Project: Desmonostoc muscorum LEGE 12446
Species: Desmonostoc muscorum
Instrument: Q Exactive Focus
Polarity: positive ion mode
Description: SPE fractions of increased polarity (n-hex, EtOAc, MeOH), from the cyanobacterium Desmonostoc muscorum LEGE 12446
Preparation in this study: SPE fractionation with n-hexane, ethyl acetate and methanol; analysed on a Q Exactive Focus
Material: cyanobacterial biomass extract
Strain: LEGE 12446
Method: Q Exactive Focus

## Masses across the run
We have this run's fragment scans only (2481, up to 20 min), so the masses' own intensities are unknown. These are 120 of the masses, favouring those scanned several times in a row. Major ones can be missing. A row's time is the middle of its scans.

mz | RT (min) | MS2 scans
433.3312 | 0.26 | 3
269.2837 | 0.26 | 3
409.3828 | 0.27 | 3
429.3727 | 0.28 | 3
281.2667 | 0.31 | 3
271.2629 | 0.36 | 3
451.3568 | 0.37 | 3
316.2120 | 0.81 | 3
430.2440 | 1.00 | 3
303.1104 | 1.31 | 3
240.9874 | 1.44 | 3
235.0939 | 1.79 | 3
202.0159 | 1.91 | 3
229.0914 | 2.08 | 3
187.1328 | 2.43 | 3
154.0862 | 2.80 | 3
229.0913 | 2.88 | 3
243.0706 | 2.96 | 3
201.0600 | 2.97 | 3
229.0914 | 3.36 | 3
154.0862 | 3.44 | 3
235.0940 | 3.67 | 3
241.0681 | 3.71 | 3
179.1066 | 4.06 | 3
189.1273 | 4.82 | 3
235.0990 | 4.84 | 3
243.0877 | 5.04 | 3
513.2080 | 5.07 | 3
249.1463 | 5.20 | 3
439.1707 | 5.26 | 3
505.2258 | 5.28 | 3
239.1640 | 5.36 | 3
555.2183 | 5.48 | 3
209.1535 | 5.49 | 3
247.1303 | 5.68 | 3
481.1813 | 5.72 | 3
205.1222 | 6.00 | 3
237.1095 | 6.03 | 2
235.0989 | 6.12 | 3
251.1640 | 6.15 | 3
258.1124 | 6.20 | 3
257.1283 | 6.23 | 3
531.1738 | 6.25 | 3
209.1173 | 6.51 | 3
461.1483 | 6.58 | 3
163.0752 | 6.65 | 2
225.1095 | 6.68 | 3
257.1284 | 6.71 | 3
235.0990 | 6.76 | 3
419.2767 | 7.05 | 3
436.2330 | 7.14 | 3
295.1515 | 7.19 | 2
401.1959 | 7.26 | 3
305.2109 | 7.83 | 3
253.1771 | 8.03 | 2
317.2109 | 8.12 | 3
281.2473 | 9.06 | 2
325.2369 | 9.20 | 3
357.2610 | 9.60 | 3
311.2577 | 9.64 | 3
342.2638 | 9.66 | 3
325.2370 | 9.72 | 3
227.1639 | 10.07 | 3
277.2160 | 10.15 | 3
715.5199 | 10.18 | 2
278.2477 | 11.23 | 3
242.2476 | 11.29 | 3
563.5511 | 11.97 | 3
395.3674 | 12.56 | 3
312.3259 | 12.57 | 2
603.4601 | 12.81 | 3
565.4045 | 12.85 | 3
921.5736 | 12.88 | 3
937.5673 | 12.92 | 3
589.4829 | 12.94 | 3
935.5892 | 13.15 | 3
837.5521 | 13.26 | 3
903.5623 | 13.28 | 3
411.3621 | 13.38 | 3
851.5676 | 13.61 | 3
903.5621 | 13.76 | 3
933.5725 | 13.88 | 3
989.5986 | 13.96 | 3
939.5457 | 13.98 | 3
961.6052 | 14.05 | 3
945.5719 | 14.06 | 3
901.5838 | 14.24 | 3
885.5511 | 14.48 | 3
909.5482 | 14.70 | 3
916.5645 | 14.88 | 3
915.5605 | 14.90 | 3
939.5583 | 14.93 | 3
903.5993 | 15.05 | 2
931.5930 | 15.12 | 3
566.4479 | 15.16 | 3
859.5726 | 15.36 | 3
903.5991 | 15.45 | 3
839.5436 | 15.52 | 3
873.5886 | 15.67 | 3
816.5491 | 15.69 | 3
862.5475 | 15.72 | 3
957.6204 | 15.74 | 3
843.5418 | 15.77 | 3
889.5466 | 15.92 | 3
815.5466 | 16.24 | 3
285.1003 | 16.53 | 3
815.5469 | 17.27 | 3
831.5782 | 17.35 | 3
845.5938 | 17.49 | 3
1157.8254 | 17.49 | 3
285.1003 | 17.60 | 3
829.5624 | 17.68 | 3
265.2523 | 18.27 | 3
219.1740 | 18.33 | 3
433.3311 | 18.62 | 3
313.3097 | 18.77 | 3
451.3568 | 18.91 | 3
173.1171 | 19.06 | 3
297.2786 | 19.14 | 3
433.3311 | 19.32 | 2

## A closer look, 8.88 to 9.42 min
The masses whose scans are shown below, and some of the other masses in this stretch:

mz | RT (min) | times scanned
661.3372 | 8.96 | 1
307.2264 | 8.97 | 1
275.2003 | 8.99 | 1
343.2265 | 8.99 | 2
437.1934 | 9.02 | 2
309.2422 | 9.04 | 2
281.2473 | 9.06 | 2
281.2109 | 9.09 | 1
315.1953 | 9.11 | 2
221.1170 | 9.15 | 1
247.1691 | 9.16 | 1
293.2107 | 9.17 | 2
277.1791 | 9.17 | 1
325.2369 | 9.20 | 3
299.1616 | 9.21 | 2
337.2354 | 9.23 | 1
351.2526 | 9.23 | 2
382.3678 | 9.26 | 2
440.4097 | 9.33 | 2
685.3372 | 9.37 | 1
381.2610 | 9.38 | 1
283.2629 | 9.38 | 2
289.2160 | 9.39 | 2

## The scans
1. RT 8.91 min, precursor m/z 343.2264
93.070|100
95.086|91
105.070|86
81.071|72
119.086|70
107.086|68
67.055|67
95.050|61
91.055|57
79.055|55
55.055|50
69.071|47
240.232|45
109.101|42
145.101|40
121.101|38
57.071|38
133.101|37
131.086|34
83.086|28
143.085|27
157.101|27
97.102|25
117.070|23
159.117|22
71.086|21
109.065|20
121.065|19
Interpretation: Ion formula C22H31O3+; adduct and structure open.
Assigned peaks: 55.055 C4H7+; 57.071 C4H9+; 67.055 C5H7+; 69.071 C5H9+; 71.086 C5H11+; 79.055 C6H7+; 81.071 C6H9+; 83.086 C6H11+; 91.055 C7H7+; 93.070 C7H9+; 95.050 C6H7O+; 95.086 C7H11+; 97.102 C7H13+; 105.070 C8H9+; 107.086 C8H11+; 109.065 C7H9O+; 109.101 C8H13+; 117.070 C9H9+; 119.086 C9H11+; 121.065 C8H9O+; 121.101 C9H13+; 131.086 C10H11+; 133.101 C10H13+; 143.085 C11H11+; 145.101 C11H13+

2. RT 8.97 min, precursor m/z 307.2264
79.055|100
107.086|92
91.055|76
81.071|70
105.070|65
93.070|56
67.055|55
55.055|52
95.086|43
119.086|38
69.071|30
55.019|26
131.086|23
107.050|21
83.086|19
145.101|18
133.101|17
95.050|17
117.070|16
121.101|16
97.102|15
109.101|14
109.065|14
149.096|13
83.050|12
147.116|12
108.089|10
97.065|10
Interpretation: Ion formula C19H31O3+; adduct and structure open.
Assigned peaks: 55.019 C3H3O+; 55.055 C4H7+; 67.055 C5H7+; 69.071 C5H9+; 79.055 C6H7+; 81.071 C6H9+; 83.050 C5H7O+; 83.086 C6H11+; 91.055 C7H7+; 93.070 C7H9+; 95.050 C6H7O+; 95.086 C7H11+; 97.065 C6H9O+; 97.102 C7H13+; 105.070 C8H9+; 107.050 C7H7O+; 107.086 C8H11+; 109.065 C7H9O+; 109.101 C8H13+; 117.070 C9H9+; 119.086 C9H11+; 121.101 C9H13+; 131.086 C10H11+; 133.101 C10H13+

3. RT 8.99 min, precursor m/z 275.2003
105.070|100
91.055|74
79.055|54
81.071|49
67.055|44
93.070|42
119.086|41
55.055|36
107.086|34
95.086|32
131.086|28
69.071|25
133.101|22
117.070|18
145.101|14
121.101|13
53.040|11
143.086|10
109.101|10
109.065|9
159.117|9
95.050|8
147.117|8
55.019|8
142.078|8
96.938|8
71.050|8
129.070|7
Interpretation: Ion formula C18H27O2+; adduct and structure open. Likely class: Fatty Acyls.
Assigned peaks: 53.040 C4H5+; 55.019 C3H3O+; 55.055 C4H7+; 67.055 C5H7+; 69.071 C5H9+; 71.050 C4H7O+; 79.055 C6H7+; 81.071 C6H9+; 91.055 C7H7+; 93.070 C7H9+; 95.050 C6H7O+; 95.086 C7H11+; 105.070 C8H9+; 107.086 C8H11+; 109.065 C7H9O+; 109.101 C8H13+; 117.070 C9H9+; 119.086 C9H11+; 121.101 C9H13+; 129.070 C10H9+; 131.086 C10H11+; 133.101 C10H13+; 143.086 C11H11+; 145.101 C11H13+; 147.117 C11H15+

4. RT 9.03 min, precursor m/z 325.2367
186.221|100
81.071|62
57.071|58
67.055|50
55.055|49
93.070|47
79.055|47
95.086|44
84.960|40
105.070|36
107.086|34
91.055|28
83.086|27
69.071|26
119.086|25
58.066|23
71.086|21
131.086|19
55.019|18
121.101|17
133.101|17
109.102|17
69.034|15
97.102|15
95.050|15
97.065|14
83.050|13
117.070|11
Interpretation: Ion formula C19H33O4+; adduct and structure open.
Assigned peaks: 55.019 C3H3O+; 55.055 C4H7+; 57.071 C4H9+; 67.055 C5H7+; 69.034 C4H5O+; 69.071 C5H9+; 71.086 C5H11+; 79.055 C6H7+; 81.071 C6H9+; 83.050 C5H7O+; 83.086 C6H11+; 91.055 C7H7+; 93.070 C7H9+; 95.050 C6H7O+; 95.086 C7H11+; 97.065 C6H9O+; 97.102 C7H13+; 105.070 C8H9+; 107.086 C8H11+; 109.102 C8H13+; 117.070 C9H9+; 119.086 C9H11+; 121.101 C9H13+; 131.086 C10H11+; 133.101 C10H13+

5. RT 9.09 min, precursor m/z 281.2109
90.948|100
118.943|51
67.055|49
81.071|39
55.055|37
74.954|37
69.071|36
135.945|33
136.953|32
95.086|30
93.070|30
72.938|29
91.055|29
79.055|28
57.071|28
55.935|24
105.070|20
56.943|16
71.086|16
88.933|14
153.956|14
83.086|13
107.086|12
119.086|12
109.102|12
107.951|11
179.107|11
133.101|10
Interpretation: Ion formula C17H29O3+; adduct and structure open.
Assigned peaks: 55.055 C4H7+; 57.071 C4H9+; 67.055 C5H7+; 69.071 C5H9+; 71.086 C5H11+; 79.055 C6H7+; 81.071 C6H9+; 83.086 C6H11+; 91.055 C7H7+; 93.070 C7H9+; 95.086 C7H11+; 105.070 C8H9+; 107.086 C8H11+; 109.102 C8H13+; 119.086 C9H11+; 133.101 C10H13+; 179.107 C11H15O2+

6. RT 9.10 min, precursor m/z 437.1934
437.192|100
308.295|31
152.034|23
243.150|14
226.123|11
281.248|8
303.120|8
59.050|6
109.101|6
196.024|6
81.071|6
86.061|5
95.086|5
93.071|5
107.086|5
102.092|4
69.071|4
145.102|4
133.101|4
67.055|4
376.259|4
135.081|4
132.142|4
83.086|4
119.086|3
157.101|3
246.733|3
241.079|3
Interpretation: Small ions: 145.102 C11H13+, 135.081 C9H11O+, 119.086 C9H11+, 109.101 C8H13+, 107.086 C8H11+, 102.092 C5H12NO+, 95.086 C7H11+, 93.071 C7H9+, 86.061 C4H8NO+, 83.086 C6H11+, 81.071 C6H9+, 67.055 C5H7+, 59.050 C3H7O+. No confident formula. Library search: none.

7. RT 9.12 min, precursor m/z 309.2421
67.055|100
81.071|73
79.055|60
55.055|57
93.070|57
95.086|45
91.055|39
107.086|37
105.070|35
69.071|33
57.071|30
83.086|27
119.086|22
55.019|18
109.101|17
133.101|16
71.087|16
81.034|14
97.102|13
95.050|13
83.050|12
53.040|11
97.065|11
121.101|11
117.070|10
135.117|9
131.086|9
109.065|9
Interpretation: A weak lead: MG 16:2, C19H34O4, [M+H-H2O]+.
Assigned peaks: 53.040 C4H5+; 55.019 C3H3O+; 55.055 C4H7+; 57.071 C4H9+; 67.055 C5H7+; 69.071 C5H9+; 71.087 C5H11+; 79.055 C6H7+; 81.034 C5H5O+; 81.071 C6H9+; 83.050 C5H7O+; 83.086 C6H11+; 91.055 C7H7+; 93.070 C7H9+; 95.050 C6H7O+; 95.086 C7H11+; 97.065 C6H9O+; 97.102 C7H13+; 105.070 C8H9+; 107.086 C8H11+; 109.065 C7H9O+; 109.101 C8H13+; 117.070 C9H9+; 119.086 C9H11+; 121.101 C9H13+; 131.086 C10H11+; 133.101 C10H13+; 135.117 C10H15+

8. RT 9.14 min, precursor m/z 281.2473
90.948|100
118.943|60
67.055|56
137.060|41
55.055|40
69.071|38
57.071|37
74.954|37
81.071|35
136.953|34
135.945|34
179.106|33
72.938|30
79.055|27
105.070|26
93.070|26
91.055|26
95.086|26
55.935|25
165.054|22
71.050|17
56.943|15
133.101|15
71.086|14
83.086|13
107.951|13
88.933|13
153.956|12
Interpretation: Best ion formula, uncertain: C18H33O2+.

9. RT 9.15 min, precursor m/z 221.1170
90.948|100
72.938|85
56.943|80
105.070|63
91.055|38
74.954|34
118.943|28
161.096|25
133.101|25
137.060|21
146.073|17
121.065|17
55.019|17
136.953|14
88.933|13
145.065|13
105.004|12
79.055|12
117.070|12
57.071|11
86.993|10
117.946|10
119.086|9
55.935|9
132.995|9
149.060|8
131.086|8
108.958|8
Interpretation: Best ion formula, uncertain: C13H17O3+. Some main peaks are unassigned, so the spectrum may be mixed.

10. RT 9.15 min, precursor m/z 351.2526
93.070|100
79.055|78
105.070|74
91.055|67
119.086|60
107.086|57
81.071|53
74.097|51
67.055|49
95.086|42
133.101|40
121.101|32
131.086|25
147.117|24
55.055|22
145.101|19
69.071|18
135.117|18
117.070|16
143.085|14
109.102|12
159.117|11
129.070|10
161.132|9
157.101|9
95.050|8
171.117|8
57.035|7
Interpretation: Ion C21H35O4+, likely [M+H]+ of C21H34O4; structure open.
Assigned peaks: 55.055 C4H7+; 57.035 C3H5O+; 67.055 C5H7+; 69.071 C5H9+; 79.055 C6H7+; 81.071 C6H9+; 91.055 C7H7+; 93.070 C7H9+; 95.050 C6H7O+; 95.086 C7H11+; 105.070 C8H9+; 107.086 C8H11+; 109.102 C8H13+; 117.070 C9H9+; 119.086 C9H11+; 121.101 C9H13+; 129.070 C10H9+; 131.086 C10H11+; 133.101 C10H13+; 135.117 C10H15+; 159.117 C12H15+; 171.117 C13H15+
Ranked candidates for C21H34O4 [M+H]+: Tetrahydrocorticosterone, CC12CC(O)C3C(CCC4CC(O)CCC43C)C1CCC2C(=O)CO (0.12); something else (0.88)

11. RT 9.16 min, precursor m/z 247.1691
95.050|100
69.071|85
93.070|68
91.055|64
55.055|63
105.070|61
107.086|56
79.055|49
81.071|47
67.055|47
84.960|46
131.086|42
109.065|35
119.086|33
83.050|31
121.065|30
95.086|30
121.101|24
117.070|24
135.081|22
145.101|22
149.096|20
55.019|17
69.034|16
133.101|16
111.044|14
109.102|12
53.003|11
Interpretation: Ion formula C16H23O2+; adduct and structure open.
Assigned peaks: 53.003 C3HO+; 55.019 C3H3O+; 55.055 C4H7+; 67.055 C5H7+; 69.034 C4H5O+; 69.071 C5H9+; 79.055 C6H7+; 81.071 C6H9+; 83.050 C5H7O+; 91.055 C7H7+; 93.070 C7H9+; 95.050 C6H7O+; 95.086 C7H11+; 105.070 C8H9+; 107.086 C8H11+; 109.065 C7H9O+; 109.102 C8H13+; 111.044 C6H7O2+; 117.070 C9H9+; 119.086 C9H11+; 121.065 C8H9O+; 121.101 C9H13+; 131.086 C10H11+; 133.101 C10H13+; 135.081 C9H11O+; 149.096 C10H13O+ (C6H10O lost)

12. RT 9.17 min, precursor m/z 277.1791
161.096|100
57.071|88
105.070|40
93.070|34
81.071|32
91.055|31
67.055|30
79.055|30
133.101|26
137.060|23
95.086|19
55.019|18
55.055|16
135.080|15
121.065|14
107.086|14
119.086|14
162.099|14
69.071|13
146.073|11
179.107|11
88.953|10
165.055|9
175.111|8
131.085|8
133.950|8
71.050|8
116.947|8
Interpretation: Ion C17H25O3+, likely [M+H]+ of C17H24O3; structure open.
Assigned peaks: 55.019 C3H3O+; 55.055 C4H7+; 57.071 C4H9+; 67.055 C5H7+; 69.071 C5H9+; 71.050 C4H7O+; 79.055 C6H7+; 81.071 C6H9+; 91.055 C7H7+; 93.070 C7H9+; 95.086 C7H11+; 105.070 C8H9+; 107.086 C8H11+; 119.086 C9H11+; 121.065 C8H9O+; 131.085 C10H11+; 133.101 C10H13+; 135.080 C9H11O+; 137.060 C8H9O2+; 146.073 C10H10O+•

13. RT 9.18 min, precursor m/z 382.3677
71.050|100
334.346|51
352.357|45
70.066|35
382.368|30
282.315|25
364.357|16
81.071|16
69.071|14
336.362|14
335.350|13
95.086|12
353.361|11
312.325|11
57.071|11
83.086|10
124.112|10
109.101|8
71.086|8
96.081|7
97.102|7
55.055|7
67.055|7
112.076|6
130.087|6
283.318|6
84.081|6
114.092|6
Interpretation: Ion formula C24H48NO2+; adduct and structure open.
Assigned peaks: 55.055 C4H7+; 57.071 C4H9+; 67.055 C5H7+; 69.071 C5H9+; 70.066 C4H8N+; 71.050 C4H7O+; 71.086 C5H11+; 81.071 C6H9+; 83.086 C6H11+; 84.081 C5H10N+; 95.086 C7H11+; 96.081 C6H10N+; 97.102 C7H13+; 109.101 C8H13+; 112.076 C6H10NO+; 114.092 C6H12NO+; 124.112 C8H14N+; 130.087 C6H12NO2+; 382.368 precursor

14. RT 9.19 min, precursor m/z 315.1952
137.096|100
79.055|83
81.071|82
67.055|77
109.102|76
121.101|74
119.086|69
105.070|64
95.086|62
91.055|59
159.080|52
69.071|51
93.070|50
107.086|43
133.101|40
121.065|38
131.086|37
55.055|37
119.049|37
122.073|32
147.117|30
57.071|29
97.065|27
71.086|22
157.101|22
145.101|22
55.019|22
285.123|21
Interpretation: Ion formula C20H27O3+; adduct and structure open.
Assigned peaks: 55.019 C3H3O+; 55.055 C4H7+; 57.071 C4H9+; 67.055 C5H7+; 69.071 C5H9+; 71.086 C5H11+; 79.055 C6H7+; 81.071 C6H9+; 91.055 C7H7+; 93.070 C7H9+; 95.086 C7H11+; 97.065 C6H9O+; 105.070 C8H9+; 107.086 C8H11+; 109.102 C8H13+; 119.049 C8H7O+; 119.086 C9H11+; 121.065 C8H9O+; 121.101 C9H13+; 122.073 C8H10O+•; 131.086 C10H11+; 133.101 C10H13+; 137.096 C9H13O+; 145.101 C11H13+

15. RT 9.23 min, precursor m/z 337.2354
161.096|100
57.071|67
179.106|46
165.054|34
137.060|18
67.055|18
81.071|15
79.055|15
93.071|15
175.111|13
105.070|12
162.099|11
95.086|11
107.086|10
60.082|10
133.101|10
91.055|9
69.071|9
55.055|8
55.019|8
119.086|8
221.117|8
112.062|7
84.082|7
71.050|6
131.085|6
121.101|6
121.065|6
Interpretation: Small ions: 107.086 C8H11+, 105.070 C8H9+, 95.086 C7H11+, 93.071 C7H9+, 91.055 C7H7+, 84.082 C5H10N+, 81.071 C6H9+, 79.055 C6H7+, 71.050 C4H7O+, 69.071 C5H9+, 67.055 C5H7+, 55.019 C3H3O+. No confident formula. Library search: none.

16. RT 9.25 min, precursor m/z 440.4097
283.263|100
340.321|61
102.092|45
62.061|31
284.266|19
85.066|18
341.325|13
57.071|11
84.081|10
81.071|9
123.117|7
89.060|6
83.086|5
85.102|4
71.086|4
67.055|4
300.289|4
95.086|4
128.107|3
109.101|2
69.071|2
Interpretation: Ion C27H54NO3+, likely [M+H]+ of C27H53NO3; structure open.

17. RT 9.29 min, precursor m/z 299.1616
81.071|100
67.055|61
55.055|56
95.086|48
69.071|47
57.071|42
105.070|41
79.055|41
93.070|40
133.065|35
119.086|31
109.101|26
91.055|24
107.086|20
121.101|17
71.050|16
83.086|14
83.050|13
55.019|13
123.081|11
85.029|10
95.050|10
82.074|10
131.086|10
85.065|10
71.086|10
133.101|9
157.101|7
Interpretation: Comes out with scan 12, and the two masses fit one molecule, C17H24O3, as [M+H]+ there and [M+Na]+ here. So this ion is probably C17H24NaO3+.
Assigned peaks: 55.019 C3H3O+; 55.055 C4H7+; 57.071 C4H9+; 67.055 C5H7+; 69.071 C5H9+; 71.050 C4H7O+; 71.086 C5H11+; 79.055 C6H7+; 81.071 C6H9+; 83.050 C5H7O+; 83.086 C6H11+; 85.029 C4H5O2+; 85.065 C5H9O+; 91.055 C7H7+; 93.070 C7H9+; 95.050 C6H7O+; 95.086 C7H11+; 105.070 C8H9+; 107.086 C8H11+; 109.101 C8H13+; 119.086 C9H11+; 121.101 C9H13+; 123.081 C8H11O+; 131.086 C10H11+; 133.065 C9H9O+; 133.101 C10H13+; 157.101 C12H13+

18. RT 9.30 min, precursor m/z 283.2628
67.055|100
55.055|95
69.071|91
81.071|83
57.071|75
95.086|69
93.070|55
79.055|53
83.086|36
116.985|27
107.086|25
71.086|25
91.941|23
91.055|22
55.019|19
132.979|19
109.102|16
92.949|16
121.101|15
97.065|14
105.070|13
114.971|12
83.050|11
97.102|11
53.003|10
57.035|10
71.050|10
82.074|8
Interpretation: Ion formula C18H35O2+; adduct and structure open.
Assigned peaks: 53.003 C3HO+; 55.019 C3H3O+; 55.055 C4H7+; 57.035 C3H5O+; 57.071 C4H9+; 67.055 C5H7+; 69.071 C5H9+; 71.050 C4H7O+; 71.086 C5H11+; 79.055 C6H7+; 81.071 C6H9+; 83.050 C5H7O+; 83.086 C6H11+; 91.055 C7H7+; 93.070 C7H9+; 95.086 C7H11+; 97.065 C6H9O+; 97.102 C7H13+; 105.070 C8H9+; 107.086 C8H11+; 109.102 C8H13+; 121.101 C9H13+

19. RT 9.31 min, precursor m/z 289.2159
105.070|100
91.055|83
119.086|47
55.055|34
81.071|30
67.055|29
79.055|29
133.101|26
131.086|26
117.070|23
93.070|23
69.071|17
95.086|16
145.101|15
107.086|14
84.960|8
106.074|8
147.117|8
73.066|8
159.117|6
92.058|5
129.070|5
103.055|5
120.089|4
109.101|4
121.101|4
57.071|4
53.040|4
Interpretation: Ion formula C19H29O2+; adduct and structure open.
Assigned peaks: 55.055 C4H7+; 57.071 C4H9+; 67.055 C5H7+; 69.071 C5H9+; 73.066 C4H9O+; 79.055 C6H7+; 81.071 C6H9+; 91.055 C7H7+; 93.070 C7H9+; 95.086 C7H11+; 103.055 C8H7+; 105.070 C8H9+; 107.086 C8H11+; 109.101 C8H13+; 117.070 C9H9+; 119.086 C9H11+; 121.101 C9H13+; 129.070 C10H9+; 131.086 C10H11+; 133.101 C10H13+; 145.101 C11H13+; 147.117 C11H15+

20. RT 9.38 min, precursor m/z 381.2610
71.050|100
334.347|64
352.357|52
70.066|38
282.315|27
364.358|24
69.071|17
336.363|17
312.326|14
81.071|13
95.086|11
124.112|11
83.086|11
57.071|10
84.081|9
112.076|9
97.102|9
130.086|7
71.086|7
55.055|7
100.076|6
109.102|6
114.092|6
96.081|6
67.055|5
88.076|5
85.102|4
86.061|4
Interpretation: Small ions: 114.092 C6H12NO+, 112.076 C6H10NO+, 109.102 C8H13+, 100.076 C5H10NO+, 97.102 C7H13+, 96.081 C6H10N+, 95.086 C7H11+, 88.076 C4H10NO+, 84.081 C5H10N+, 83.086 C6H11+, 81.071 C6H9+, 71.086 C5H11+, 71.050 C4H7O+, 70.066 C4H8N+, 69.071 C5H9+. No confident formula. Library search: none.

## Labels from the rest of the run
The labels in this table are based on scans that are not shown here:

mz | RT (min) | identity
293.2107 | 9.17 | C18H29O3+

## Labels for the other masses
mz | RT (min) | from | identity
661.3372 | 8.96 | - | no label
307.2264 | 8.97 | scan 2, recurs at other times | C19H31O3+ (perhaps background, or a peak's tail)
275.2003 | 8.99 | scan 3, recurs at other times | C18H27O2+ (perhaps background, or a peak's tail)
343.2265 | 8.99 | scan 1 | C22H31O3+
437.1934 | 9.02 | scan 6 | no label
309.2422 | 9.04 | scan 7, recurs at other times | tentatively MG 16:2, C19H34O4 [M+H-H2O]+ (perhaps background, or a peak's tail)
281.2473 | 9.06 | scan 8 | tentatively C18H33O2+
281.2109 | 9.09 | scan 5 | C17H29O3+
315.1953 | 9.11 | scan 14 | C20H27O3+
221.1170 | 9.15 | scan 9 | tentatively C13H17O3+ (the spectrum may be mixed)
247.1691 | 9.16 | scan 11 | C16H23O2+
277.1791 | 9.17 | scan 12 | probably C17H24O3 [M+H]+
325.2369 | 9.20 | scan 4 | C19H33O4+
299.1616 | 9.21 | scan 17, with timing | probably [M+Na]+ of the molecule that gives 277.1791 (C17H24O3)
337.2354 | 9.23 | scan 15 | no label
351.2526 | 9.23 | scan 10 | probably C21H34O4 [M+H]+
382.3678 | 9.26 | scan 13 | C24H48NO2+
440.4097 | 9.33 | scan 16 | probably C27H53NO3 [M+H]+
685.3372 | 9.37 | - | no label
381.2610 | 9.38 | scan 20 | no label
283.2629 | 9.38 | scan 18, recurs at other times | C18H35O2+ (perhaps background, or a peak's tail)
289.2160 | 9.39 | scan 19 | C19H29O2+

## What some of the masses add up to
- At 9.17 min, 2 masses probably come from one molecule, C17H24O3: 277.1791 [M+H]+ and 299.1616 [M+Na]+.